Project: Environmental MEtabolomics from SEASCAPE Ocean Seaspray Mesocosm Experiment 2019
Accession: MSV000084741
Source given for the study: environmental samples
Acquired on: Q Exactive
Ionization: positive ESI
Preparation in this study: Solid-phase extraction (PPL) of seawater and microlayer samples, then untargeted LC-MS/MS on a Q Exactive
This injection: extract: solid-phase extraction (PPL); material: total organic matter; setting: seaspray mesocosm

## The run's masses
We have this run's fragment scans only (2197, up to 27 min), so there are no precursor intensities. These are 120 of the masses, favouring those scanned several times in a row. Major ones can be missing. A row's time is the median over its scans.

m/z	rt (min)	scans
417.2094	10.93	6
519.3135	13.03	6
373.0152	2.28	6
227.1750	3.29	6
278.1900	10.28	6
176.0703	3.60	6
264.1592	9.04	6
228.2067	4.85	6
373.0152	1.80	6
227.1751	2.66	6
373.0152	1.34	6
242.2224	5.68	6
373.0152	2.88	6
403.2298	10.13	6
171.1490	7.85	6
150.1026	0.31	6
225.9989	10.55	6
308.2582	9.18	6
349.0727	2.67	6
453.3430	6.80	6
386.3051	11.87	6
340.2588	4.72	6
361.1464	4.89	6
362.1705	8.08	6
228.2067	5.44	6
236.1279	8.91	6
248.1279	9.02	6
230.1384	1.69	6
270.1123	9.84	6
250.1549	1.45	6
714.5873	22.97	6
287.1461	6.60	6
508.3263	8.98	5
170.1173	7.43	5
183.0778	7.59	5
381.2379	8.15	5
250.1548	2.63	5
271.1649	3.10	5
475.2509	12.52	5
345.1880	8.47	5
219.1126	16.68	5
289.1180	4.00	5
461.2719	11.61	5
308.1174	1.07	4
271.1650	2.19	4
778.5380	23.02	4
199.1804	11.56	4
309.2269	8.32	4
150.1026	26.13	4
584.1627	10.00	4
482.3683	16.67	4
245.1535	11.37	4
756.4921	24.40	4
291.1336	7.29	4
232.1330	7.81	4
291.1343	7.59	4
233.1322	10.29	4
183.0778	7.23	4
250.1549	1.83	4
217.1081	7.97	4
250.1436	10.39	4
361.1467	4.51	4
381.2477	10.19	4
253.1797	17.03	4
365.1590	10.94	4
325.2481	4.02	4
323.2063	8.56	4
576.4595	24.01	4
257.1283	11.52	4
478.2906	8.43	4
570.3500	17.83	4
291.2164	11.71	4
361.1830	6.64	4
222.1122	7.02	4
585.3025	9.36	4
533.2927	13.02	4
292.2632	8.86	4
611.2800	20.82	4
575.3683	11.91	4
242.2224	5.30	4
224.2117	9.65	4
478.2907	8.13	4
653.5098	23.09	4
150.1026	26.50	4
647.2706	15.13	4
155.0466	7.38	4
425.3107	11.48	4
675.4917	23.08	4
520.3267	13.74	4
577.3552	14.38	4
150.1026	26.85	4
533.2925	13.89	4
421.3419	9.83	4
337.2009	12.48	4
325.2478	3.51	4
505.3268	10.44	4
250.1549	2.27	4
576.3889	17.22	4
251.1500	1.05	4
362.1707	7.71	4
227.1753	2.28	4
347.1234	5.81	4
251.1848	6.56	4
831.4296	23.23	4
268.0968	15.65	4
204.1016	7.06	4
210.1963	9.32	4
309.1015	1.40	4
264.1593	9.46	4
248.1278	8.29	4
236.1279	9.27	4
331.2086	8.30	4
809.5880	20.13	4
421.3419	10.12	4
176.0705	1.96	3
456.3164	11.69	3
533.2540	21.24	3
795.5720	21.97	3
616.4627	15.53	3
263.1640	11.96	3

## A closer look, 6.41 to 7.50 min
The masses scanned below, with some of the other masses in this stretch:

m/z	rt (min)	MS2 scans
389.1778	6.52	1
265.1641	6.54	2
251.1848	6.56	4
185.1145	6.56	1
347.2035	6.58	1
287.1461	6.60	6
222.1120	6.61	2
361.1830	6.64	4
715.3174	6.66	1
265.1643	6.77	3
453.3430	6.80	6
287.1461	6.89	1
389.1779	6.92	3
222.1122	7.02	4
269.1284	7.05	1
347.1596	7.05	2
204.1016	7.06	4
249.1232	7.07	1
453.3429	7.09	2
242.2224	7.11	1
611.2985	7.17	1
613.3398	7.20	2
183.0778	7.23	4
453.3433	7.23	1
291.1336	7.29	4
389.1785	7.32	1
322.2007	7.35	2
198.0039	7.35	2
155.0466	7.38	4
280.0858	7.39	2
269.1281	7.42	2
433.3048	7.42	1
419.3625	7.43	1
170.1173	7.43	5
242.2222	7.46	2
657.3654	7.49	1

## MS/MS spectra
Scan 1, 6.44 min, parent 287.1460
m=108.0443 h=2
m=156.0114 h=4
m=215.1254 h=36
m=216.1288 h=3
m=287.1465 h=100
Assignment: C12H24NaO6+; most likely C12H24O6 as [M+Na]+. No structure assigned.
Annotated peaks:
287.1465 = C12H24NaO6+ precursor
215.1254 = C9H20NaO4+ (C3H4O2 lost)
Candidates for C12H24O6 [M+Na]+, with the chance of each:
3-[2-[2-(2-propoxyethoxy)ethoxy]ethoxy]propanoic acid, CCCOCCOCCOCCOCCC(=O)O, p=49%
CC(C)OCCOCCOCCOCCC(=O)O, p=3%
CC(O)COC(C)COC(C)COC(C)C(=O)O (in silico), p=3%
none of these, p=45%

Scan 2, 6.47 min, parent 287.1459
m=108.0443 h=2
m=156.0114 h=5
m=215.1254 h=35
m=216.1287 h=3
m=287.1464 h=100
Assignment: C12H24NaO6+; most likely C12H24O6 as [M+Na]+. No structure assigned. Class: Carboxylic acids and derivatives.
Annotated peaks:
287.1464 = C12H24NaO6+ precursor
215.1254 = C9H20NaO4+ (C3H4O2 lost)
Candidates for C12H24O6 [M+Na]+, with the chance of each:
3-[2-[2-(2-propoxyethoxy)ethoxy]ethoxy]propanoic acid, CCCOCCOCCOCCOCCC(=O)O, p=49%
CC(C)OCCOCCOCCOCCC(=O)O, p=3%
CC(O)COC(C)COC(C)COC(C)C(=O)O (in silico), p=3%
none of these, p=45%

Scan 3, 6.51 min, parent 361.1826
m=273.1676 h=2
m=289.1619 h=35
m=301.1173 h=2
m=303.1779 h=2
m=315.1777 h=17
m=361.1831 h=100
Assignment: C15H30NaO8+; most likely C15H30O8 as [M+Na]+. No structure assigned.
Annotated peaks:
361.1831 = C15H30NaO8+ precursor
315.1777 = C14H28NaO6+ (CH2O2 lost)
303.1779 = C13H28NaO6+ (C2H2O2 lost)
289.1619 = C12H26NaO6+ (C3H4O2 lost)
273.1676 = C12H26NaO5+ (C3H4O3 lost)
Candidates for C15H30O8 [M+Na]+, with the chance of each:
CCOCCOCCOCCOCCOCCOCCC(=O)O, p=16%
none of these, p=84%

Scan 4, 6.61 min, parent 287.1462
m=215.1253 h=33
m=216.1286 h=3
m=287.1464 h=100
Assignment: C12H24NaO6+; most likely C12H24O6 as [M+Na]+. No structure assigned.
Annotated peaks:
287.1464 = C12H24NaO6+ precursor
215.1253 = C9H20NaO4+ (C3H4O2 lost)
Candidates for C12H24O6 [M+Na]+, with the chance of each:
3-[2-[2-(2-propoxyethoxy)ethoxy]ethoxy]propanoic acid, CCCOCCOCCOCCOCCC(=O)O, p=28%
CC(O)COC(C)COC(C)COC(C)C(=O)O (in silico), p=4%
CC(C)OCCOCCOCCOCCC(=O)O, p=4%
none of these, p=64%

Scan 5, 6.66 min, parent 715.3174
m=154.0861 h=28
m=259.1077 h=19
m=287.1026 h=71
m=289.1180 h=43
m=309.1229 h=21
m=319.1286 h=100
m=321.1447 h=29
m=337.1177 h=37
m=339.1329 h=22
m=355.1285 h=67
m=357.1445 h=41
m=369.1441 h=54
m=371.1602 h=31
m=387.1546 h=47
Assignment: Small ions: 154.0861 C8H12NO2+. Ranked ion formulas (unconfirmed): C35H47N4O12+ 0.11.

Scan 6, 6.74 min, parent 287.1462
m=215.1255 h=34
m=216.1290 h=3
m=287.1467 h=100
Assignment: C12H24NaO6+; most likely C12H24O6 as [M+Na]+. No structure assigned.
Annotated peaks:
287.1467 = C12H24NaO6+ precursor
215.1255 = C9H20NaO4+ (C3H4O2 lost)
Candidates for C12H24O6 [M+Na]+, with the chance of each:
3-[2-[2-(2-propoxyethoxy)ethoxy]ethoxy]propanoic acid, CCCOCCOCCOCCOCCC(=O)O, p=28%
CC(O)COC(C)COC(C)COC(C)C(=O)O (in silico), p=4%
CC(C)OCCOCCOCCOCCC(=O)O, p=4%
none of these, p=64%

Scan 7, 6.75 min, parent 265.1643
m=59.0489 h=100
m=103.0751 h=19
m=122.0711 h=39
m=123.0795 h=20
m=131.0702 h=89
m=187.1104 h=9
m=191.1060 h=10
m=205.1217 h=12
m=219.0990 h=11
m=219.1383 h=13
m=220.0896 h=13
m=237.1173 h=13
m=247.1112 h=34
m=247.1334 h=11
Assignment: C12H25O6+; most likely C12H24O6 as [M+H]+. No structure assigned.
Annotated peaks:
131.0702 = C6H11O3+
123.0795 = C8H11O+
103.0751 = C5H11O2+
59.0489 = C3H7O+
Candidates for C12H24O6 [M+H]+, with the chance of each:
18-Crown-6, C1COCCOCCOCCOCCOCCO1, p=19%
none of these, p=81%

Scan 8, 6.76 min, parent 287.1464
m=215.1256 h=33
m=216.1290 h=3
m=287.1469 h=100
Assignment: C12H24NaO6+; most likely C12H24O6 as [M+Na]+. No structure assigned.
Annotated peaks:
287.1469 = C12H24NaO6+ precursor
215.1256 = C9H20NaO4+ (C3H4O2 lost)
Candidates for C12H24O6 [M+Na]+, with the chance of each:
3-[2-[2-(2-propoxyethoxy)ethoxy]ethoxy]propanoic acid, CCCOCCOCCOCCOCCC(=O)O, p=28%
CC(O)COC(C)COC(C)COC(C)C(=O)O (in silico), p=4%
CC(C)OCCOCCOCCOCCC(=O)O, p=4%
none of these, p=64%

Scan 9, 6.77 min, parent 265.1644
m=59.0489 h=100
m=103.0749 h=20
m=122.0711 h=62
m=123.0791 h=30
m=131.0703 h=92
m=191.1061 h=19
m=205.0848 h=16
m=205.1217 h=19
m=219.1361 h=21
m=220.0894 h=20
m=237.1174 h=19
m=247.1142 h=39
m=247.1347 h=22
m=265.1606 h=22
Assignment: C12H25O6+; most likely C12H24O6 as [M+H]+. No structure assigned.

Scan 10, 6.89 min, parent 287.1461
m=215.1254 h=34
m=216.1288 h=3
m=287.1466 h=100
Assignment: C12H24NaO6+; most likely C12H24O6 as [M+Na]+. No structure assigned. Class: Carboxylic acids and derivatives.
Annotated peaks:
287.1466 = C12H24NaO6+ precursor
215.1254 = C9H20NaO4+ (C3H4O2 lost)
Candidates for C12H24O6 [M+Na]+, with the chance of each:
3-[2-[2-(2-propoxyethoxy)ethoxy]ethoxy]propanoic acid, CCCOCCOCCOCCOCCC(=O)O, p=28%
CC(O)COC(C)COC(C)COC(C)C(=O)O (in silico), p=4%
CC(C)OCCOCCOCCOCCC(=O)O, p=4%
none of these, p=64%

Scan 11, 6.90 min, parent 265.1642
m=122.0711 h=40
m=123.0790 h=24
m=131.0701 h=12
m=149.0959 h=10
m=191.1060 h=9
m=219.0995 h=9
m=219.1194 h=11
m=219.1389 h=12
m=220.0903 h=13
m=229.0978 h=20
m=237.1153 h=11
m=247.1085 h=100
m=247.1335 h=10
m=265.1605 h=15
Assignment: C12H25O6+; most likely C12H24O6 as [M+H]+. No structure assigned.

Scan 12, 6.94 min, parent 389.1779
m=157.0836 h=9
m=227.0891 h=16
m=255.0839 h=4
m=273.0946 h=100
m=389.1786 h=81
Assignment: C16H30NaO9+; most likely C16H30O9 as [M+Na]+. No structure assigned.
Annotated peaks:
389.1786 = C16H30NaO9+ precursor
273.0946 = C10H18NaO7+
255.0839 = C10H16NaO6+
227.0891 = C9H16NaO5+
157.0836 = C6H14NaO3+
Candidates for C16H30O9 [M+Na]+, with the chance of each:
CCOCCOCCOC(=O)CC(O)C(=O)OCCOCCOCC (in silico), p=14%
CCOCCOCCOC(=O)COCC(=O)OCCOCCOCC, p=4%
none of these, p=82%

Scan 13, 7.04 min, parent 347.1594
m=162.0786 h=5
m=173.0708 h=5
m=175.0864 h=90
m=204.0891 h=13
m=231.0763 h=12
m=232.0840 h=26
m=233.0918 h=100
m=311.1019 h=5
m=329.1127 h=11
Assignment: C18H23N2O5+; most likely C18H22N2O5 as [M+H]+. No structure assigned.
Annotated peaks:
233.0918 = C12H13N2O3+
232.0840 = C12H12N2O3+•
231.0763 = C12H11N2O3+
204.0891 = C11H12N2O2+•
175.0864 = C10H11N2O+
173.0708 = C10H9N2O+

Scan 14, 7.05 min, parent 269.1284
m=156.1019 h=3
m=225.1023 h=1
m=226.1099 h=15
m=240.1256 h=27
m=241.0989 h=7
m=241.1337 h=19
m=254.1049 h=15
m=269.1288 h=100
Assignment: C16H17N2O2+; most likely C16H16N2O2 as [M+H]+. No structure assigned.
Annotated peaks:
269.1288 = C16H17N2O2+ precursor
254.1049 = C15H14N2O2+•
241.1337 = C15H17N2O+ (CO lost)
240.1256 = C15H16N2O+•
226.1099 = C14H14N2O+•
225.1023 = C14H13N2O+ (C2H4O lost)

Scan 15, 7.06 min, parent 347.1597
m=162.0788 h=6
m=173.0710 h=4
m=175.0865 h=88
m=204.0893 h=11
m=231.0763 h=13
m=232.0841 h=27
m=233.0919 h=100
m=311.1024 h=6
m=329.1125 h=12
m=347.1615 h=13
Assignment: C18H23N2O5+; most likely C18H22N2O5 as [M+H]+. No structure assigned.
Annotated peaks:
347.1615 = C18H23N2O5+ precursor
233.0919 = C12H13N2O3+
232.0841 = C12H12N2O3+•
231.0763 = C12H11N2O3+
204.0893 = C11H12N2O2+•
175.0865 = C10H11N2O+
173.0710 = C10H9N2O+

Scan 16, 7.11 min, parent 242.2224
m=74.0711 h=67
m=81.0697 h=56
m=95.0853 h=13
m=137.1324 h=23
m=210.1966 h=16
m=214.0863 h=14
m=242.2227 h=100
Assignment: C13H28N3O+; most likely C13H27N3O as [M+H]+. No structure assigned.
Annotated peaks:
242.2227 = C13H28N3O+ precursor
210.1966 = C12H24N3+ (CH4O lost)
137.1324 = C10H17+
95.0853 = C7H11+
81.0697 = C6H9+

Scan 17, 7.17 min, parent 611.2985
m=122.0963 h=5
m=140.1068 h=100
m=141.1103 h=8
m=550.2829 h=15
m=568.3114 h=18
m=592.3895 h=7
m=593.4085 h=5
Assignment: Small ions: 140.1068 C8H14NO+, 122.0963 C8H12N+.

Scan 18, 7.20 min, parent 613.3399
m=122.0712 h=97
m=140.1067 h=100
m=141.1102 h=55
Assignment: Ion formula C26H54NaO14+; adduct and structure open. Another ion of the same compound would help confirm this.

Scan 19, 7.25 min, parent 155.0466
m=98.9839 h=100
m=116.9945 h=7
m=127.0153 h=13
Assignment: Ion formula C4H12O4P+; adduct and structure open. Possibly formed in the source.
Annotated peaks:
127.0153 = C2H8O4P+ (C2H4 lost)
98.9839 = H4O4P+ (C4H8 lost)

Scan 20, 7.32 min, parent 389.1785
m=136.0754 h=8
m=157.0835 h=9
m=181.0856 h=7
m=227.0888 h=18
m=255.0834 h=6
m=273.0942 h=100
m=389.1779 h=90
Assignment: C16H30NaO9+; most likely C16H30O9 as [M+Na]+. No structure assigned.
Annotated peaks:
389.1779 = C16H30NaO9+ precursor
273.0942 = C10H18NaO7+
255.0834 = C10H16NaO6+
227.0888 = C9H16NaO5+
181.0856 = C10H13O3+
157.0835 = C6H14NaO3+
Candidates for C16H30O9 [M+Na]+, with the chance of each:
CCOCCOCCOC(=O)CC(O)C(=O)OCCOCCOCC (in silico), p=14%
CCOCCOCCOC(=O)COCC(=O)OCCOCCOCC, p=4%
none of these, p=82%

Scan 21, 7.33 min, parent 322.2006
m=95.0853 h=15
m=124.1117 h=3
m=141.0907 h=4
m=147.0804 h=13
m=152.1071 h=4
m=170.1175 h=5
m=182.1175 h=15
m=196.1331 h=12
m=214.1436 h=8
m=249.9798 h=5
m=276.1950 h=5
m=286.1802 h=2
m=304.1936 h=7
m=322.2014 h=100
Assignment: C18H28NO4+; most likely C18H27NO4 as [M+H]+. No structure assigned. Class: Phenol ethers.
Annotated peaks:
322.2014 = C18H28NO4+ precursor
286.1802 = C18H24NO2+ (2 H2O lost)
276.1950 = C17H26NO2+ (CH2O2 lost)
214.1436 = C11H20NO3+
196.1331 = C11H18NO2+
182.1175 = C10H16NO2+
170.1175 = C9H16NO2+
152.1071 = C9H14NO+
147.0804 = C10H11O+
141.0907 = C8H13O2+
124.1117 = C8H14N+
95.0853 = C7H11+

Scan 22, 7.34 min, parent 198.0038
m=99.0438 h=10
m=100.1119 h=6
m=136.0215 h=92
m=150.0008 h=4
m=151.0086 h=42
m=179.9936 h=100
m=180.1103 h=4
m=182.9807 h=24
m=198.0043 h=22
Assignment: C8H8NOS2+; most likely C8H7NOS2 as [M+H]+. No structure assigned.
Annotated peaks:
198.0043 = C8H8NOS2+ precursor
182.9807 = C7H5NOS2+•
179.9936 = C8H6NS2+ (H2O lost)
151.0086 = C7H5NOS+•
150.0008 = C7H4NOS+ (CH4S lost)
136.0215 = C7H6NS+ (CH2OS lost)
Candidates for C8H7NOS2 [M+H]+, with the chance of each:
2-methylsulfinyl-1,3-benzothiazole, CS(=O)c1nc2ccccc2s1 (in silico), p=21%
none of these, p=79%

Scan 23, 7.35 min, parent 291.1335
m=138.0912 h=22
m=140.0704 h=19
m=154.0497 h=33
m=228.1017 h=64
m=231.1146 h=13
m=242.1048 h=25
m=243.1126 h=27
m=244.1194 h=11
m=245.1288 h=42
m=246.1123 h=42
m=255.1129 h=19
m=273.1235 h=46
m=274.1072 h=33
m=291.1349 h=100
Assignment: C15H19N2O4+; most likely C15H18N2O4 as [M+H]+. No structure assigned.
Annotated peaks:
291.1349 = C15H19N2O4+ precursor
274.1072 = C15H16NO4+ (NH3 lost)
273.1235 = C15H17N2O3+ (H2O lost)
255.1129 = C15H15N2O2+ (2 H2O lost)
246.1123 = C14H16NO3+ (CH3NO lost)
245.1288 = C14H17N2O2+ (CH2O2 lost)
243.1126 = C14H15N2O2+ (CH4O2 lost)
242.1048 = C14H14N2O2+•
228.1017 = C14H14NO2+ (CH5NO2 lost)
154.0497 = C7H8NO3+
140.0704 = C7H10NO2+
138.0912 = C8H12NO+

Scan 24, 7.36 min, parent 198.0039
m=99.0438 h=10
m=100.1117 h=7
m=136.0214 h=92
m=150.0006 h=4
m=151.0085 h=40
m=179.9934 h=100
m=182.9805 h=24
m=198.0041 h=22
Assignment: C8H8NOS2+; most likely C8H7NOS2 as [M+H]+. No structure assigned.
Annotated peaks:
198.0041 = C8H8NOS2+ precursor
182.9805 = C7H5NOS2+•
179.9934 = C8H6NS2+ (H2O lost)
151.0085 = C7H5NOS+•
150.0006 = C7H4NOS+ (CH4S lost)
136.0214 = C7H6NS+ (CH2OS lost)
Candidates for C8H7NOS2 [M+H]+, with the chance of each:
2-methylsulfinyl-1,3-benzothiazole, CS(=O)c1nc2ccccc2s1 (in silico), p=21%
none of these, p=79%

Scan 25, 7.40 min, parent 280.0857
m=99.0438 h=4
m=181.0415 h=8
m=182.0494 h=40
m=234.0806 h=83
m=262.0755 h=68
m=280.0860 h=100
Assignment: C11H14N5O2S+; most likely C11H13N5O2S as [M+H]+. No structure assigned.
Annotated peaks:
280.0860 = C11H14N5O2S+ precursor
262.0755 = C11H12N5OS+ (H2O lost)
234.0806 = C10H12N5S+ (CH2O2 lost)
182.0494 = C6H8N5S+ (C5H6O2 lost)
99.0438 = C5H7O2+
Candidates for C11H13N5O2S [M+H]+, with the chance of each:
CSc1nc(NCC=C(C)C(=O)O)c2[nH]cnc2n1 (in silico), p=22%
none of these, p=78%

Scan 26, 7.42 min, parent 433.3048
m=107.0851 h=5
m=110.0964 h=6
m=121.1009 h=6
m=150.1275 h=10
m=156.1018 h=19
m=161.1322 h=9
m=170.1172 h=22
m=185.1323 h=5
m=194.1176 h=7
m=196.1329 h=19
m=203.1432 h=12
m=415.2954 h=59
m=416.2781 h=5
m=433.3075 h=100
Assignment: Ion formula C25H41N2O4+; adduct and structure open.
Annotated peaks:
433.3075 = C25H41N2O4+ precursor
416.2781 = C25H38NO4+ (NH3 lost)
415.2954 = C25H39N2O3+ (H2O lost)
203.1432 = C14H19O+
196.1329 = C11H18NO2+
194.1176 = C11H16NO2+
185.1323 = C14H17+
170.1172 = C9H16NO2+
161.1322 = C12H17+
156.1018 = C8H14NO2+
150.1275 = C10H16N+
121.1009 = C9H13+
110.0964 = C7H12N+
107.0851 = C8H11+

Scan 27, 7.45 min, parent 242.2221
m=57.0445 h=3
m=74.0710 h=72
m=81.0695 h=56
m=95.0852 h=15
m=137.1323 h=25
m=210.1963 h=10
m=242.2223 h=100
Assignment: C13H28N3O+; most likely C13H27N3O as [M+H]+. No structure assigned.
Annotated peaks:
242.2223 = C13H28N3O+ precursor
210.1963 = C12H24N3+ (CH4O lost)
137.1323 = C10H17+
95.0852 = C7H11+
81.0695 = C6H9+
57.0445 = C2H5N2+

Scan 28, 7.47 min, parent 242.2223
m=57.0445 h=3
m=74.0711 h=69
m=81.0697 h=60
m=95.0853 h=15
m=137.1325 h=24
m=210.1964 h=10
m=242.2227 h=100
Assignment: C13H28N3O+; most likely C13H27N3O as [M+H]+. No structure assigned.
Annotated peaks:
242.2227 = C13H28N3O+ precursor
210.1964 = C12H24N3+ (CH4O lost)
137.1325 = C10H17+
95.0853 = C7H11+
81.0697 = C6H9+
57.0445 = C2H5N2+

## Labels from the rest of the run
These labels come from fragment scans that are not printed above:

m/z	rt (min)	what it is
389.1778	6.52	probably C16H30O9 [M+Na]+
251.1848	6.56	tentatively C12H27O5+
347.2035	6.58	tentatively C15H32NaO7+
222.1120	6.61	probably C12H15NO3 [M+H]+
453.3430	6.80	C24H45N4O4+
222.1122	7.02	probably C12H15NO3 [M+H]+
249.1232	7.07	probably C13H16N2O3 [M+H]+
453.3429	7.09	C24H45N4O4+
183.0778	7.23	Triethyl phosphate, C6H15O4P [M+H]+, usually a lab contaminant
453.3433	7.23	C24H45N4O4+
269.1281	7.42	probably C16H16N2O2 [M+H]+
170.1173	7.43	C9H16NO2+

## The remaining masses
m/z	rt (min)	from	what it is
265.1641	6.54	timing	probably [M+H]+ of the molecule that gives 287.1461 (C12H24O6)
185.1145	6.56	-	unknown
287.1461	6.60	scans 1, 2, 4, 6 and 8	probably C12H24O6 [M+Na]+
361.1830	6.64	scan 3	probably C15H30O8 [M+Na]+
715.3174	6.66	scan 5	unknown
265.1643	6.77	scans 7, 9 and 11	probably C12H24O6 [M+H]+
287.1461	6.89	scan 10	probably C12H24O6 [M+Na]+
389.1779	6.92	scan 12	probably C16H30O9 [M+Na]+
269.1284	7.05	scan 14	probably C16H16N2O2 [M+H]+
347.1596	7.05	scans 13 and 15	probably C18H22N2O5 [M+H]+
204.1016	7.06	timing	probably [M+H-H2O]+ of the molecule that gives 222.1122 (C12H15NO3)
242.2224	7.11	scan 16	probably C13H27N3O [M+H]+
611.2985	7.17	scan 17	unknown
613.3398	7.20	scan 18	probably C26H54NaO14+
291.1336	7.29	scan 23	probably C15H18N2O4 [M+H]+
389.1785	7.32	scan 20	probably C16H30O9 [M+Na]+
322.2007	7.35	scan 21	probably C18H27NO4 [M+H]+
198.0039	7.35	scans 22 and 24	probably C8H7NOS2 [M+H]+
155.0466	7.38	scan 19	C4H12O4P+
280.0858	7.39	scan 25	probably C11H13N5O2S [M+H]+
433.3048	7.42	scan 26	C25H41N2O4+
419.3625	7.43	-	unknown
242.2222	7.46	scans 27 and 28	probably C13H27N3O [M+H]+
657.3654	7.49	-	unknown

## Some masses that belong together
- At 6.60 min, 2 masses probably come from one molecule, C12H24O6: 287.1461 [M+Na]+ and 265.1641 [M+H]+.
- At 7.02 min, 2 masses probably come from one molecule, C12H15NO3: 222.1122 [M+H]+ and 204.1016 [M+H-H2O]+.